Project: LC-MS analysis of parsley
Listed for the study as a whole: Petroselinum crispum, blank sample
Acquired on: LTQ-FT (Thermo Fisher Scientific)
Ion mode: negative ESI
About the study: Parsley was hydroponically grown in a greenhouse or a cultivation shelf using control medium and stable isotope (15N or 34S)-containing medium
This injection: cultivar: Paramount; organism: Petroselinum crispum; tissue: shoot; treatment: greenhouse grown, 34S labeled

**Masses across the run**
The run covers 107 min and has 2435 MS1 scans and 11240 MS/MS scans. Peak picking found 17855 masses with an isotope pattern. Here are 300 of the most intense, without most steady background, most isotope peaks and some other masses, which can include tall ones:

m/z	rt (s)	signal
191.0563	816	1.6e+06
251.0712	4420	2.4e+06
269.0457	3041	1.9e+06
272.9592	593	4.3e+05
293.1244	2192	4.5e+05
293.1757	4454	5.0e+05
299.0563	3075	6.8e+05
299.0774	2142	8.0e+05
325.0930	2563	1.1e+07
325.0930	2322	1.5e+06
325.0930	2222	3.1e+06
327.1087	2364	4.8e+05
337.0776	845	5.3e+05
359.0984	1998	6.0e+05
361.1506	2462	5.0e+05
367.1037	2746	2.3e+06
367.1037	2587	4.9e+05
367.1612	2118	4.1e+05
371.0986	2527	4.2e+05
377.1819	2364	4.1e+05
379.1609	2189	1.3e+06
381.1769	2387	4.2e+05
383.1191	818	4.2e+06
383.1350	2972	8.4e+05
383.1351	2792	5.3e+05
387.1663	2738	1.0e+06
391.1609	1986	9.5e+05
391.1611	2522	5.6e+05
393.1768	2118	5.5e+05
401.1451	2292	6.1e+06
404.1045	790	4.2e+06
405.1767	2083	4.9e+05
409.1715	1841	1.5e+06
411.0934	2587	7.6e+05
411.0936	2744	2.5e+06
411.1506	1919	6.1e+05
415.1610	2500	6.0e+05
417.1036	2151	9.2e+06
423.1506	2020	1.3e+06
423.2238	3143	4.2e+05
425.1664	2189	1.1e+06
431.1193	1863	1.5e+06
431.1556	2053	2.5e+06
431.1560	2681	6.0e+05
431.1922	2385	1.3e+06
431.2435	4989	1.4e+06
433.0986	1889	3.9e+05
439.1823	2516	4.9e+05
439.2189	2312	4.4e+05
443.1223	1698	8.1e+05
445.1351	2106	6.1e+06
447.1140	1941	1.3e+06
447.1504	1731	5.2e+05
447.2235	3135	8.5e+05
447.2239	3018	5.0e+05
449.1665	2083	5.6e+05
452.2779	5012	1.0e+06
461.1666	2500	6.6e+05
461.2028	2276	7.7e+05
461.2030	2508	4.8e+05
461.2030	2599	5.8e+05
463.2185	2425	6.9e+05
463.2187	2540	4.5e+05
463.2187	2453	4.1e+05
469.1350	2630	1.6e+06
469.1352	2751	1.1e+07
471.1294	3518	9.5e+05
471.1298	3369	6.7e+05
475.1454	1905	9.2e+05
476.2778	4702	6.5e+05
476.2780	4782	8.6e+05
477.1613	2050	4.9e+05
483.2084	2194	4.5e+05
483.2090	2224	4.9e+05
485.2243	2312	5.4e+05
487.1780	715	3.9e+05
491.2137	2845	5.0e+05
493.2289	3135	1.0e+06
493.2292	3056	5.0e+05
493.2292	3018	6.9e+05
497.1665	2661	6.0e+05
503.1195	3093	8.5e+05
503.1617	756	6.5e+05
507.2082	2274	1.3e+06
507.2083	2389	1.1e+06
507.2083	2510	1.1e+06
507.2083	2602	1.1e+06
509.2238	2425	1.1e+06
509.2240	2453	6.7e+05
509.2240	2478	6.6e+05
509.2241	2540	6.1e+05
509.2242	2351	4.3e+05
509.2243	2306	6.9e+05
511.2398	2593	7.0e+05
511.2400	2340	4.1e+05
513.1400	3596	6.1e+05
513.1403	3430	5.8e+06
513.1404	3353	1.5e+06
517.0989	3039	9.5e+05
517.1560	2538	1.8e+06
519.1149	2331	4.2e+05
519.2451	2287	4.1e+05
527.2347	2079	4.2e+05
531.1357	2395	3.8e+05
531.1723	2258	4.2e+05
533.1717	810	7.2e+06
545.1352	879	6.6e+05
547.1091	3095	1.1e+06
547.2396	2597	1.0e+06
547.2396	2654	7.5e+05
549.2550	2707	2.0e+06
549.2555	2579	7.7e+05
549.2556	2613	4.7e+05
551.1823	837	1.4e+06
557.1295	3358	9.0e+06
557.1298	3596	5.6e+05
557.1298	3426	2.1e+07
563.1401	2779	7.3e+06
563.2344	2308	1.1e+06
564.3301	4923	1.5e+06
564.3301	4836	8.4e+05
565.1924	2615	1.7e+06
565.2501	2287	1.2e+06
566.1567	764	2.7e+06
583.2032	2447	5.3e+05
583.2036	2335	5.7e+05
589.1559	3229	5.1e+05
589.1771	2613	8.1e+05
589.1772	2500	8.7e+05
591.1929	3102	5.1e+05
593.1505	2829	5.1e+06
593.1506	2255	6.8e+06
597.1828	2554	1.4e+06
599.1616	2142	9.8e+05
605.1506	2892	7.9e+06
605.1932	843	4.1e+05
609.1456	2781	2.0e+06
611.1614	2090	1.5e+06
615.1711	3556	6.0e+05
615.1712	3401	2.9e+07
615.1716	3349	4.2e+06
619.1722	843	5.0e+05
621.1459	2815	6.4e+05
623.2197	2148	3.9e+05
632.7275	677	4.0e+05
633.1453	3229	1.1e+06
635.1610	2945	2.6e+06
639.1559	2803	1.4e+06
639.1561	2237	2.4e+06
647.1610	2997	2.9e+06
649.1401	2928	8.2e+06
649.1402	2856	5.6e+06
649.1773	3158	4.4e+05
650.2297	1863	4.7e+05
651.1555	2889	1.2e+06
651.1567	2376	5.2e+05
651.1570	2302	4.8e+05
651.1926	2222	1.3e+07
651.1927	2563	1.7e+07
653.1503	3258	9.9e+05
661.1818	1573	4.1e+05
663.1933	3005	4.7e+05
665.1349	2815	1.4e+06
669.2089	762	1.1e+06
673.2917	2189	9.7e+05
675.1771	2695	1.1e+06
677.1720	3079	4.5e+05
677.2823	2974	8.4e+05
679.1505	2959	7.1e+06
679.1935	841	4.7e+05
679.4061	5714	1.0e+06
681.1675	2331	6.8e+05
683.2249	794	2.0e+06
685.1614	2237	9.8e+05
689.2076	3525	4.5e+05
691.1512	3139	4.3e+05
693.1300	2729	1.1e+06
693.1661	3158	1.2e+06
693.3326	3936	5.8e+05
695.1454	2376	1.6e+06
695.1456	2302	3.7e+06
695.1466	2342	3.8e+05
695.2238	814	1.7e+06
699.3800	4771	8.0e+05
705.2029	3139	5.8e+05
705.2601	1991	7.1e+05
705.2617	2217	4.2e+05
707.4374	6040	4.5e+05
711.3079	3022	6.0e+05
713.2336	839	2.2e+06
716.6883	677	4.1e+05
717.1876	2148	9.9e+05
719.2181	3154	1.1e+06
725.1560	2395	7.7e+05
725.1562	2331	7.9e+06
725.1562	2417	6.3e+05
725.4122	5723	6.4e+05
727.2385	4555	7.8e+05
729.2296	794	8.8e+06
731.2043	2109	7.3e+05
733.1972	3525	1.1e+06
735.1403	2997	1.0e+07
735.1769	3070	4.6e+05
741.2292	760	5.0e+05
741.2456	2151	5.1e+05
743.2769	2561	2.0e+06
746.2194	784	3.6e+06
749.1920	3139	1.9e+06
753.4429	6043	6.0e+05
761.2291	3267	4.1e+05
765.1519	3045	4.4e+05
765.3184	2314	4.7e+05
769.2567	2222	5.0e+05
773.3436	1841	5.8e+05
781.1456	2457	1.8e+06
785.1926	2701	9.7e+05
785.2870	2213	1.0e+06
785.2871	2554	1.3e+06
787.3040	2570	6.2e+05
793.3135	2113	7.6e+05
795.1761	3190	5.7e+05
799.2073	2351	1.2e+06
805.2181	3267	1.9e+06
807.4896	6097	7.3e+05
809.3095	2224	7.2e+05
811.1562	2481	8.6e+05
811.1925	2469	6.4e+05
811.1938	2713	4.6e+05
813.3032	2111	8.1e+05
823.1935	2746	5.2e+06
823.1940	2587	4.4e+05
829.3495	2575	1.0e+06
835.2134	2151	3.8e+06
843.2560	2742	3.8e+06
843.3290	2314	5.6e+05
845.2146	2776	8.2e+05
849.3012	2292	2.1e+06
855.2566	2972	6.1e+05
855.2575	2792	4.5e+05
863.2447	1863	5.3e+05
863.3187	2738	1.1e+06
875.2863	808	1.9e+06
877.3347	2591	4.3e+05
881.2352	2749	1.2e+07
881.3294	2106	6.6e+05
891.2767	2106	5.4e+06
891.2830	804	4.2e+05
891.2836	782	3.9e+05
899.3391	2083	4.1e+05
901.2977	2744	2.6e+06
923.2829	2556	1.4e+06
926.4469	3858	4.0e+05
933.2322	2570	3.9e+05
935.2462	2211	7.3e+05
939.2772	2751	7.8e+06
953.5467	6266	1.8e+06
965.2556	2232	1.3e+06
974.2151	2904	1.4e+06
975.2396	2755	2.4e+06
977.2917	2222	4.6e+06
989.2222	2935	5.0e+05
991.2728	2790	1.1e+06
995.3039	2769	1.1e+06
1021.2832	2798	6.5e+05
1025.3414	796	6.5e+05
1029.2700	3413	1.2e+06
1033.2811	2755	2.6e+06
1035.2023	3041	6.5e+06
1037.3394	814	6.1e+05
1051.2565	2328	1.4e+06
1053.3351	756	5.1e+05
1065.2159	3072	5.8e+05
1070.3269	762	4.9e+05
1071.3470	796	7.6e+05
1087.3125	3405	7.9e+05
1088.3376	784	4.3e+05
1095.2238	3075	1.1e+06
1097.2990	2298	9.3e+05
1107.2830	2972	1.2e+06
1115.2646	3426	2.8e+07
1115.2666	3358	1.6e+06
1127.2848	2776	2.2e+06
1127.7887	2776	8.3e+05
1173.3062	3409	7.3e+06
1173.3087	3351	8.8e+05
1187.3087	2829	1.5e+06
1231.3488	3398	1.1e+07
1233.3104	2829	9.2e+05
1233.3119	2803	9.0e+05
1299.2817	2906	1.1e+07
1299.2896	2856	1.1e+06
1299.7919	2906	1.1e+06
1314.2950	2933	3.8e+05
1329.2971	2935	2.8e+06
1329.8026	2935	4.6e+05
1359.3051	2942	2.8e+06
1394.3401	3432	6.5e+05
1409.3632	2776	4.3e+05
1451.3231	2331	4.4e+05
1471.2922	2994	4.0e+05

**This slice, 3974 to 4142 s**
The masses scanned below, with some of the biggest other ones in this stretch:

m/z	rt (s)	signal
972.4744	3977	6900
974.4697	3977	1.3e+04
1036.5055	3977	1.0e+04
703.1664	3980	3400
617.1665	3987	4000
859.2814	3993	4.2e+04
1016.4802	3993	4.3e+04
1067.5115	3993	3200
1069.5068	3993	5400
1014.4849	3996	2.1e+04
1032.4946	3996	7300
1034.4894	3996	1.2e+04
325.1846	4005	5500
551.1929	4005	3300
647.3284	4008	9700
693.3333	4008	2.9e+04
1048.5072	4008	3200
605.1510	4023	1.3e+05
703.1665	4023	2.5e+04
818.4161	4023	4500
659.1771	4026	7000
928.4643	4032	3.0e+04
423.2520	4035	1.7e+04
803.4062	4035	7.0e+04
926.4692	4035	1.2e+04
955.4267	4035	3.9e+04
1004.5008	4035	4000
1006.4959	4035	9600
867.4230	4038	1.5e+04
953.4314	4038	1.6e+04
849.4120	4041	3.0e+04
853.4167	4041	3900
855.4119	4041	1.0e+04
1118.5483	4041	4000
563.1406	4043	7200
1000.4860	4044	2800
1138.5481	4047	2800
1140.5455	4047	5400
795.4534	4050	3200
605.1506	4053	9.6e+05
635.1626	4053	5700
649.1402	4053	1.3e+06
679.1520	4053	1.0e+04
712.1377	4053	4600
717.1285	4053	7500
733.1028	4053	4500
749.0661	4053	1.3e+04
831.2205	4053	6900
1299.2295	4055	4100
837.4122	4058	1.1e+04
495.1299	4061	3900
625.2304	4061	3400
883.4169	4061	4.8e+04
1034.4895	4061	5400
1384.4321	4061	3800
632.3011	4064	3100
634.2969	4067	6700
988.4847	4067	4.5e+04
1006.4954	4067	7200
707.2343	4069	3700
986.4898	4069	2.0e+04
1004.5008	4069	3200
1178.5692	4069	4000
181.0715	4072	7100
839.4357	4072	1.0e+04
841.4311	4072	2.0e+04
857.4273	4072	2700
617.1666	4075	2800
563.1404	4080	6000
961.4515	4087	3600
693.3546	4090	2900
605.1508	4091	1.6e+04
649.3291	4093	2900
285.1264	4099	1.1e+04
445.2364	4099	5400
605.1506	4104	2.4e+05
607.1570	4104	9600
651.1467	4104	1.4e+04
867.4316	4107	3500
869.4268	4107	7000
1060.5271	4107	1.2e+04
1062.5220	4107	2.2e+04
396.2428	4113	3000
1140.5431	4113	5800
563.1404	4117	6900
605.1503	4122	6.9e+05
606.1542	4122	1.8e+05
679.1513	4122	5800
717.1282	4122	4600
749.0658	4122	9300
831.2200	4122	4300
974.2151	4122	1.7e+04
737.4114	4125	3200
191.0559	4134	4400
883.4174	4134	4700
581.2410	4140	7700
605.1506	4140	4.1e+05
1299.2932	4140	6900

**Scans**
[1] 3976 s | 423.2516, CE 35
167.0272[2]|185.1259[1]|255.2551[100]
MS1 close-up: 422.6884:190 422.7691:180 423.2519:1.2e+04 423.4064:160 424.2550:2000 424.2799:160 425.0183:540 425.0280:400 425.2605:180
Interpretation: Best ion formula, uncertain: C20H40O7P-.

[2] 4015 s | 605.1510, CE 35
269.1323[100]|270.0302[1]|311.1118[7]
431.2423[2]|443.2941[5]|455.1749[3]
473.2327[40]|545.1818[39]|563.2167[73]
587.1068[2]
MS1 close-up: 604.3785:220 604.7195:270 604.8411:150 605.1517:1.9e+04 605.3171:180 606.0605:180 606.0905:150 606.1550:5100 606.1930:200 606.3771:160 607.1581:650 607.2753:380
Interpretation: Ion formula C28H29O15-; adduct and structure open. This scan alone may not settle the call. Much of the strong signal is not assigned to this ion.

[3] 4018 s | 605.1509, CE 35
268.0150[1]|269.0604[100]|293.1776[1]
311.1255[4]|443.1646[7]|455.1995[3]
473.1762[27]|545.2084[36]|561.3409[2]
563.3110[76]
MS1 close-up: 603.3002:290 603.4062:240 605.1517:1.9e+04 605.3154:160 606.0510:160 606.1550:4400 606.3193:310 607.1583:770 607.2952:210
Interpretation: Best ion formula, uncertain: C28H29O15-. Much of the strong signal is not assigned to this ion.

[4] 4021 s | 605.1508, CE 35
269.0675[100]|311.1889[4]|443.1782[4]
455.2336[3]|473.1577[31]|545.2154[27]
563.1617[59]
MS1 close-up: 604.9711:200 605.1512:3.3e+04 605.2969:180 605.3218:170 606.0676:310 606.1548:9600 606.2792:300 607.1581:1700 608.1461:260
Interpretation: Ion formula C28H29O15-; adduct and structure open. This scan alone may not settle the call. Much of the strong signal is not assigned to this ion.

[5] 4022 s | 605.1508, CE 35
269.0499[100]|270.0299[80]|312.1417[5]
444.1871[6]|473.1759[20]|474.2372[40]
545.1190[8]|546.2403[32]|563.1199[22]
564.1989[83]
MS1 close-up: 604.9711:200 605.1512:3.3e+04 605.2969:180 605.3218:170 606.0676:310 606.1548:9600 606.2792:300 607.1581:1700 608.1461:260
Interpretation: Best ion formula, uncertain: C28H29O15-. This scan alone may not settle the call. Much of the strong signal is not assigned to this ion.

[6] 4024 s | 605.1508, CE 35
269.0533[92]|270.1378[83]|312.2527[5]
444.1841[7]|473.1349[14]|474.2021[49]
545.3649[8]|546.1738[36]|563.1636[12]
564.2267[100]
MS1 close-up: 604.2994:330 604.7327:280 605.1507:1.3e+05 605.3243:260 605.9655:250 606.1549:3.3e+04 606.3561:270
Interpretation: Best ion formula, uncertain: C28H29O15-. This scan alone may not settle the call. Much of the strong signal is not assigned to this ion.

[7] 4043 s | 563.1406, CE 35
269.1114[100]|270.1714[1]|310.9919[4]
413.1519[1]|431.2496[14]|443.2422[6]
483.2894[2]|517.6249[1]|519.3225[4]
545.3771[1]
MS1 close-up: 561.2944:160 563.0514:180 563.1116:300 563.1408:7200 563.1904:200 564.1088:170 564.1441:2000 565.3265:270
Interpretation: Ion formula C26H27O14-; adduct and structure open. This scan alone may not settle the call. Much of the strong signal is not assigned to this ion.

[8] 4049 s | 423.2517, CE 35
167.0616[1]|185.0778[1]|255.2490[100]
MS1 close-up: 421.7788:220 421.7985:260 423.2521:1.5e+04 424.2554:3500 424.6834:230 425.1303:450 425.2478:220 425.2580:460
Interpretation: Best ion formula, uncertain: C20H40O7P-. This scan alone may not settle the call. Much of the strong signal is not assigned to this ion.

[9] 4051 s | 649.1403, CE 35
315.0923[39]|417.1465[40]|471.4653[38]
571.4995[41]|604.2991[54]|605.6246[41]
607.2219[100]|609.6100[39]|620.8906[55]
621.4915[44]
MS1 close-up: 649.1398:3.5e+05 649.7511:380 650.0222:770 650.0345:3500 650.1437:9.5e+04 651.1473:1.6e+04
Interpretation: Best ion formula, uncertain: C29H29O17-. Much of the strong signal is not assigned to this ion.

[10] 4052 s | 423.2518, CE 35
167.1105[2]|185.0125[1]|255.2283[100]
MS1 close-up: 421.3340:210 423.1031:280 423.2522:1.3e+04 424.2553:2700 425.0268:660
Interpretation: Best ion formula, uncertain: C20H40O7P-.

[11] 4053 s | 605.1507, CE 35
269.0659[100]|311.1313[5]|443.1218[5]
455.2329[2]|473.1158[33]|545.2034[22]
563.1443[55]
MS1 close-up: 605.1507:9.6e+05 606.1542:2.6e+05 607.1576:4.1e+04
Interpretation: Ion formula C28H29O15-; adduct and structure open. This scan alone may not settle the call.

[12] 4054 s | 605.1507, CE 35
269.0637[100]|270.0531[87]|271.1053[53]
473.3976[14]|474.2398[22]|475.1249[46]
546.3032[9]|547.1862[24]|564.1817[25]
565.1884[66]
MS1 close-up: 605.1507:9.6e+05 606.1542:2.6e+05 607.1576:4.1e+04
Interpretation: Ion formula C28H29O15-; adduct and structure open. This scan alone may not settle the call. Much of the strong signal is not assigned to this ion.

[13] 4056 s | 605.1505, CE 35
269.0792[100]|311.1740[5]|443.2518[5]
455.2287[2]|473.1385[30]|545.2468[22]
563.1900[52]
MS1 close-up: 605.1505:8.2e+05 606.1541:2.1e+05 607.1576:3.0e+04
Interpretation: Ion formula C28H29O15-; adduct and structure open. This scan alone may not settle the call. Much of the strong signal is not assigned to this ion.

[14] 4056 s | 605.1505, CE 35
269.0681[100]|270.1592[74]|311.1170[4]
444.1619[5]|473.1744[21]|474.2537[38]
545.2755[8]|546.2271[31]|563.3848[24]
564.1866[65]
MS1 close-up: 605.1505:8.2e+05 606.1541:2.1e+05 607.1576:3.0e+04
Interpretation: Best ion formula, uncertain: C28H29O15-. Much of the strong signal is not assigned to this ion.

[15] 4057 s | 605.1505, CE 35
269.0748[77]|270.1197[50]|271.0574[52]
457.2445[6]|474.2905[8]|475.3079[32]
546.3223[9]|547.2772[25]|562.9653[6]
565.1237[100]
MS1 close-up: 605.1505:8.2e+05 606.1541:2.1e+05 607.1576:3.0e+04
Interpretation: Ion formula C28H29O15-; adduct and structure open. This scan alone may not settle the call. Much of the strong signal is not assigned to this ion.

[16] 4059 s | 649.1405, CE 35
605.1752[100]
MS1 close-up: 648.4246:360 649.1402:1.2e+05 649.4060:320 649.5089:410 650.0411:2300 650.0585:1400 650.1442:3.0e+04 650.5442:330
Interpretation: Best ion formula, uncertain: C29H29O17-. This scan alone may not settle the call. Much of the strong signal is not assigned to this ion.

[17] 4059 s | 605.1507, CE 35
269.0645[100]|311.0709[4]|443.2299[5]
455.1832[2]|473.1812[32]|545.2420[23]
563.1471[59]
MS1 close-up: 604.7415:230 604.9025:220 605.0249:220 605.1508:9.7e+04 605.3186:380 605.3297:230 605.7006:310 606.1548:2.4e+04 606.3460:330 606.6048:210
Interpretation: Ion formula C28H29O15-; adduct and structure open. This scan alone may not settle the call.

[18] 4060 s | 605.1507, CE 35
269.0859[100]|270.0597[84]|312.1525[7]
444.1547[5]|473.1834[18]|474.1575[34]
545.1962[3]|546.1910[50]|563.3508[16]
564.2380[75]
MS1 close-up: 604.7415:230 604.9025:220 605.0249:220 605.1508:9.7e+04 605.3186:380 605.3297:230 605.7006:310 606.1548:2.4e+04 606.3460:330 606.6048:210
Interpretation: Ion formula C28H29O15-; adduct and structure open. This scan alone may not settle the call.

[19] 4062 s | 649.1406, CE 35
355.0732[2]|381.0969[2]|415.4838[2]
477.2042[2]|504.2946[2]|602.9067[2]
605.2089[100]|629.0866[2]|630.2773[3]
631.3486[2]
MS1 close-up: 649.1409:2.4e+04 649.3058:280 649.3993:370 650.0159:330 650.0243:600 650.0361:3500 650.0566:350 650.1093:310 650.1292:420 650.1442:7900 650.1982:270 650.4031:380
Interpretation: Best ion formula, uncertain: C29H29O17-. This scan alone may not settle the call. Much of the strong signal is not assigned to this ion.

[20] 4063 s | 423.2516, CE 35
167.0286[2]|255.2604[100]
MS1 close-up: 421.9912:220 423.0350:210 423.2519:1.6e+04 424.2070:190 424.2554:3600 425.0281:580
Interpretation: Best ion formula, uncertain: C20H40O7P-. This scan alone may not settle the call. Much of the strong signal is not assigned to this ion.

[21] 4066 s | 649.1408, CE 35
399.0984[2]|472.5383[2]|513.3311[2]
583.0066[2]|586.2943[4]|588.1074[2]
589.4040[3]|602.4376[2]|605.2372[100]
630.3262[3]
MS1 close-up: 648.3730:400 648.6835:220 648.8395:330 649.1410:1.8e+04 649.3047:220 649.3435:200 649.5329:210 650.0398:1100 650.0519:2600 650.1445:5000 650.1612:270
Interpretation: Best ion formula, uncertain: C29H29O17-. This scan alone may not settle the call. Much of the strong signal is not assigned to this ion.

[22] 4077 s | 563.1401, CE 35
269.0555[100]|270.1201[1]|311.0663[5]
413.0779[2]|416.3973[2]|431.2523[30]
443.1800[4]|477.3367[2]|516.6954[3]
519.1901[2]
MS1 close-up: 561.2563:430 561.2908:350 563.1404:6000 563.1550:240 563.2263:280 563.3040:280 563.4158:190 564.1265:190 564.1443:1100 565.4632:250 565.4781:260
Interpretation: Ion formula C26H27O14-; adduct and structure open. This scan alone may not settle the call. Much of the strong signal is not assigned to this ion.

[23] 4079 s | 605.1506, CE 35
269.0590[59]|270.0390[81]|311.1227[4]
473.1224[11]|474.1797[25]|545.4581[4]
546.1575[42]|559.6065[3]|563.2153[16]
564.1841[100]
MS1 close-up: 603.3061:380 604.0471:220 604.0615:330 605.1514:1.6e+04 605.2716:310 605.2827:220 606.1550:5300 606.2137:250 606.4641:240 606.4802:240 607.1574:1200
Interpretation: Best ion formula, uncertain: C28H29O15-. This scan alone may not settle the call. Much of the strong signal is not assigned to this ion.

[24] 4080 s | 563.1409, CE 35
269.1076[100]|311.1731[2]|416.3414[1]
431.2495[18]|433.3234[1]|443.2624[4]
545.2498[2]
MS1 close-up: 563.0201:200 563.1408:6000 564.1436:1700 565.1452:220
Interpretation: Best ion formula, uncertain: C26H27O14-. This scan alone may not settle the call. Much of the strong signal is not assigned to this ion.

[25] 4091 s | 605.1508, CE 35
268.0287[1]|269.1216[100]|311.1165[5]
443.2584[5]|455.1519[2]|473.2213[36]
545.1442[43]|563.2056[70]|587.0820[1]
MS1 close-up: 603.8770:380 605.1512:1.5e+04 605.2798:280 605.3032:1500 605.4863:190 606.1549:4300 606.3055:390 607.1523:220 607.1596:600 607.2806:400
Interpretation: Best ion formula, uncertain: C28H29O15-. This scan alone may not settle the call. Much of the strong signal is not assigned to this ion.

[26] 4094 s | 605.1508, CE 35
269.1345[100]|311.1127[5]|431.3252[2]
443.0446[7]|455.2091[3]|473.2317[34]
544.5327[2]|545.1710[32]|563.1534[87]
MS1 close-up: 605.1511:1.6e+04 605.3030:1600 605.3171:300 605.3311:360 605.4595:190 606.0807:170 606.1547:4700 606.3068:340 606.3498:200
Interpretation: Best ion formula, uncertain: C28H29O15-. This scan alone may not settle the call.

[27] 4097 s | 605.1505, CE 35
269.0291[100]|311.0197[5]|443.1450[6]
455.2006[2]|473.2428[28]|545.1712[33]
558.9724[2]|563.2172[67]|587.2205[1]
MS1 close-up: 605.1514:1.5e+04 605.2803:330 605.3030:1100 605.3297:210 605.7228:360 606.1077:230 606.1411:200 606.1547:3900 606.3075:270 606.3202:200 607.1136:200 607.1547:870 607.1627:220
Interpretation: Best ion formula, uncertain: C28H29O15-. This scan alone may not settle the call.

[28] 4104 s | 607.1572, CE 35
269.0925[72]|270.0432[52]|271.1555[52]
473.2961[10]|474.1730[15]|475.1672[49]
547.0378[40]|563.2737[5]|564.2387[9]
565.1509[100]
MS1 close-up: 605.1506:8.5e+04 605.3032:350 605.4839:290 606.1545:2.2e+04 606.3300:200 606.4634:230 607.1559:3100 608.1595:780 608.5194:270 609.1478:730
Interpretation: Best ion formula, uncertain: C28H29O15-. What was isolated is the M+2 isotope of that ion.

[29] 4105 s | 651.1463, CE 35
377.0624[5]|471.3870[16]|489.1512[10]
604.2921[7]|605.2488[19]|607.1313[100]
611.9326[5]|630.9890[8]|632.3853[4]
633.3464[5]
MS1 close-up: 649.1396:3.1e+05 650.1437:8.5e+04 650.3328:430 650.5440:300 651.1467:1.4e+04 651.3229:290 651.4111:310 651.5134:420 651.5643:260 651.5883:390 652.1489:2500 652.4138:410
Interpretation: Tentative formulas, best first: C31H27N2O14-, score 0.14. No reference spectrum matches.

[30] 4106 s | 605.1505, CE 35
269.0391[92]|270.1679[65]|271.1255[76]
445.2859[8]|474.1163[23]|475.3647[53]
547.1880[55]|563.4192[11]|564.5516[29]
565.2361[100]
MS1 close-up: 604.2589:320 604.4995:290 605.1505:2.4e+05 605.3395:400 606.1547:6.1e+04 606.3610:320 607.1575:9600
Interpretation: Best ion formula, uncertain: C28H29O15-. Much of the strong signal is not assigned to this ion.

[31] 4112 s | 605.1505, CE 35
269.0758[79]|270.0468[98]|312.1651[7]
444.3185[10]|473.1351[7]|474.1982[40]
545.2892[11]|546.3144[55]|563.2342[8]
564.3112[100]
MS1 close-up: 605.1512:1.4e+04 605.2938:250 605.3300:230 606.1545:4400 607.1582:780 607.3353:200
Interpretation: Best ion formula, uncertain: C28H29O15-. Much of the strong signal is not assigned to this ion.

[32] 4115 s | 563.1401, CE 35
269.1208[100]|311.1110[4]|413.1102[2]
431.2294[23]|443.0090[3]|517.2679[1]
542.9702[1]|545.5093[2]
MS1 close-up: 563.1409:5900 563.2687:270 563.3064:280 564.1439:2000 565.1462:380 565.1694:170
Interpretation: Ion formula C26H27O14-; adduct and structure open. This scan alone may not settle the call.

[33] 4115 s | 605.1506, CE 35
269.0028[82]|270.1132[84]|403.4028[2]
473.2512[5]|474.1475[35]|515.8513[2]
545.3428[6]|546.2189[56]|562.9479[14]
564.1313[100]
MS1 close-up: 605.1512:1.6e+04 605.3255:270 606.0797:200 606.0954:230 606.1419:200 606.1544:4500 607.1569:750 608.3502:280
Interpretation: Best ion formula, uncertain: C28H29O15-. This scan alone may not settle the call. Much of the strong signal is not assigned to this ion.

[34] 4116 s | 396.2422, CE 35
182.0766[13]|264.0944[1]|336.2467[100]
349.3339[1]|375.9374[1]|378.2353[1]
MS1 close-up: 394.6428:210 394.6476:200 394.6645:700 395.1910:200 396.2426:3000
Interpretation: Formula: undetermined. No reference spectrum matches.

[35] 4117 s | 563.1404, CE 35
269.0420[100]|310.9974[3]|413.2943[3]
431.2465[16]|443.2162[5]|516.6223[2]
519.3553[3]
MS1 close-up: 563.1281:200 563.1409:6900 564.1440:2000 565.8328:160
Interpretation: Ion formula C26H27O14-; adduct and structure open. This scan alone may not settle the call.

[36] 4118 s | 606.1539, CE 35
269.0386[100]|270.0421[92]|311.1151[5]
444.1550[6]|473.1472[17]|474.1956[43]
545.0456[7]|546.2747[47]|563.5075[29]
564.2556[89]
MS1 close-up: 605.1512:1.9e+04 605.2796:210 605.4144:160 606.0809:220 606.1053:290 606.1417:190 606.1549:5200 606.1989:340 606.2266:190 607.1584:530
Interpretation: Best ion formula, uncertain: C28H29O15-. What was isolated is the M+1 isotope of that ion.

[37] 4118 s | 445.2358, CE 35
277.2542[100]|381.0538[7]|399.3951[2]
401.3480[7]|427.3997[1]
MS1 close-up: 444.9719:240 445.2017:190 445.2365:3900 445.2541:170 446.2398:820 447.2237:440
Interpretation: Tentative formulas, best first: C22H38O7P-, score 0.58. If right, neutral C22H39O7P, [M-H]-. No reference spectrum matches.

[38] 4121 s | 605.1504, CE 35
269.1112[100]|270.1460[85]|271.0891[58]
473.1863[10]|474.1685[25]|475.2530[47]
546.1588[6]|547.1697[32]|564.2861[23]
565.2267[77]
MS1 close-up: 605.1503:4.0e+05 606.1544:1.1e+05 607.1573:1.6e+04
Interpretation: Best ion formula, uncertain: C28H29O15-. This scan alone may not settle the call. Much of the strong signal is not assigned to this ion.

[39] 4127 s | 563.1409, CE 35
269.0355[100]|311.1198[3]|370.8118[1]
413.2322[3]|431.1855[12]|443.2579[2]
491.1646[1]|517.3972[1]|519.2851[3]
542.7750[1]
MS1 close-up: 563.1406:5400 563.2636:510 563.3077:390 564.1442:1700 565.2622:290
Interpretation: Ion formula C26H27O14-; adduct and structure open. This scan alone may not settle the call. Much of the strong signal is not assigned to this ion.

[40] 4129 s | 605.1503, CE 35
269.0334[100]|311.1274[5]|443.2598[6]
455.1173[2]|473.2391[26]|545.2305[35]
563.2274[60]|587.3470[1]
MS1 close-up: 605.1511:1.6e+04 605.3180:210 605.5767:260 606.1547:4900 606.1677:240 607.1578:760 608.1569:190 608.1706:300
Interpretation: Best ion formula, uncertain: C28H29O15-. This scan alone may not settle the call. Much of the strong signal is not assigned to this ion.

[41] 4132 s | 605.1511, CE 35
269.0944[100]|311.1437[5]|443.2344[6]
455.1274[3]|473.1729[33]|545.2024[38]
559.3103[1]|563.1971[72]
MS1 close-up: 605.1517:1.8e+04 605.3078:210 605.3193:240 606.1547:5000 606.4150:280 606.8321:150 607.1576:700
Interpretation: Best ion formula, uncertain: C28H29O15-. This scan alone may not settle the call. Much of the strong signal is not assigned to this ion.

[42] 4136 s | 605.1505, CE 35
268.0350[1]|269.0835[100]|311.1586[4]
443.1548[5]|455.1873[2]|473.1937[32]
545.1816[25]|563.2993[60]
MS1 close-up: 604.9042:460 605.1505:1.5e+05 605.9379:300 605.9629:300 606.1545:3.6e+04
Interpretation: Best ion formula, uncertain: C28H29O15-. This scan alone may not settle the call. Much of the strong signal is not assigned to this ion.

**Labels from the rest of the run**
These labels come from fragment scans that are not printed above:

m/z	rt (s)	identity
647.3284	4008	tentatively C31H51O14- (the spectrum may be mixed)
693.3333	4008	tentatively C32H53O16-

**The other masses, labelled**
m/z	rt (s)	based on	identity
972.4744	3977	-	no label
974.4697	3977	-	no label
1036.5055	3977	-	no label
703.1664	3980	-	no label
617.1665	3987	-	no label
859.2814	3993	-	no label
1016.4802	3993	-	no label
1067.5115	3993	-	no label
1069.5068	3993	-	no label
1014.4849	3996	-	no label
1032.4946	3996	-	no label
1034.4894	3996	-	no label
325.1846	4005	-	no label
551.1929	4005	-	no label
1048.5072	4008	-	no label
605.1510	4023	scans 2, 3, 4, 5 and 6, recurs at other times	probably C28H29O15- (the spectrum may be mixed) (perhaps background, or a peak's tail)
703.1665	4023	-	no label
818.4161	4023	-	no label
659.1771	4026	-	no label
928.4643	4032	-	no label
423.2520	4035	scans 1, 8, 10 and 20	tentatively C20H40O7P-
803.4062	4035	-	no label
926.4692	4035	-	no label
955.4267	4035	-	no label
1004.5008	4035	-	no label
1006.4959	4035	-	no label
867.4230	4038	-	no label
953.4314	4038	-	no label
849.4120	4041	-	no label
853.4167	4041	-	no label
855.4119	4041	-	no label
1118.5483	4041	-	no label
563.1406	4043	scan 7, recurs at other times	probably C26H27O14- (the spectrum may be mixed) (perhaps background, or a peak's tail)
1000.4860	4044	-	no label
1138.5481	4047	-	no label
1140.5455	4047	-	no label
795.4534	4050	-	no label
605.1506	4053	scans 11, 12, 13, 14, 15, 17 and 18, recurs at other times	probably C28H29O15- (perhaps background, or a peak's tail)
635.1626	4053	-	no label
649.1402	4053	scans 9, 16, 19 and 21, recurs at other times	tentatively C29H29O17- (the spectrum may be mixed) (perhaps background, or a peak's tail)
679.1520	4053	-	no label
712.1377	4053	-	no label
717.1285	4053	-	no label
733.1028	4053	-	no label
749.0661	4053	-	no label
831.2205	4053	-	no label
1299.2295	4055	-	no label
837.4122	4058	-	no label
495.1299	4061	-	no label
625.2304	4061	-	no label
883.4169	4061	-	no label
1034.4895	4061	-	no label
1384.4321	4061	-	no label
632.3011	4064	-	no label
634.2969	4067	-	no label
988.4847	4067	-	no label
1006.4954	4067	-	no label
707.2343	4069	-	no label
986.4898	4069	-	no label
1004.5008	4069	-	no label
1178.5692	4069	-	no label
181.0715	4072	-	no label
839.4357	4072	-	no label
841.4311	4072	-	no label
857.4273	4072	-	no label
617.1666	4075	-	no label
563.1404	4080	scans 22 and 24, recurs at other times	probably C26H27O14- (the spectrum may be mixed) (perhaps background, or a peak's tail)
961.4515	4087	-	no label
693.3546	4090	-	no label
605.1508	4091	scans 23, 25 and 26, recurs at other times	tentatively C28H29O15- (the spectrum may be mixed) (perhaps background, or a peak's tail)
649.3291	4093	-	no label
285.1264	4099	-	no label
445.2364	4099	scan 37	no label
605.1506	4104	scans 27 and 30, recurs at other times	tentatively C28H29O15- (perhaps background, or a peak's tail)
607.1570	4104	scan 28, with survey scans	probably an isotope peak of 605.1506
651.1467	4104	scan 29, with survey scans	probably an isotope peak of 649.1398
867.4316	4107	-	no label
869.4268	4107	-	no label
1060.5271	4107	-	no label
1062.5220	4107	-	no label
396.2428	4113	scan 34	no label
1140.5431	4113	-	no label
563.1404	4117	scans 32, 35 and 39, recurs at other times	probably C26H27O14- (perhaps background, or a peak's tail)
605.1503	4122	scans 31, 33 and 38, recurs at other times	tentatively C28H29O15- (the spectrum may be mixed) (perhaps background, or a peak's tail)
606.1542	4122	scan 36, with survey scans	probably an isotope peak of 605.1503
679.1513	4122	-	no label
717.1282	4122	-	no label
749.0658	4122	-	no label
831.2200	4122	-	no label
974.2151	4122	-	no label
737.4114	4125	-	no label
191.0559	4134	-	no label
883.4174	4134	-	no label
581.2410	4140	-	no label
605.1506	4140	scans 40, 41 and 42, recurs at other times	tentatively C28H29O15- (the spectrum may be mixed) (perhaps background, or a peak's tail)
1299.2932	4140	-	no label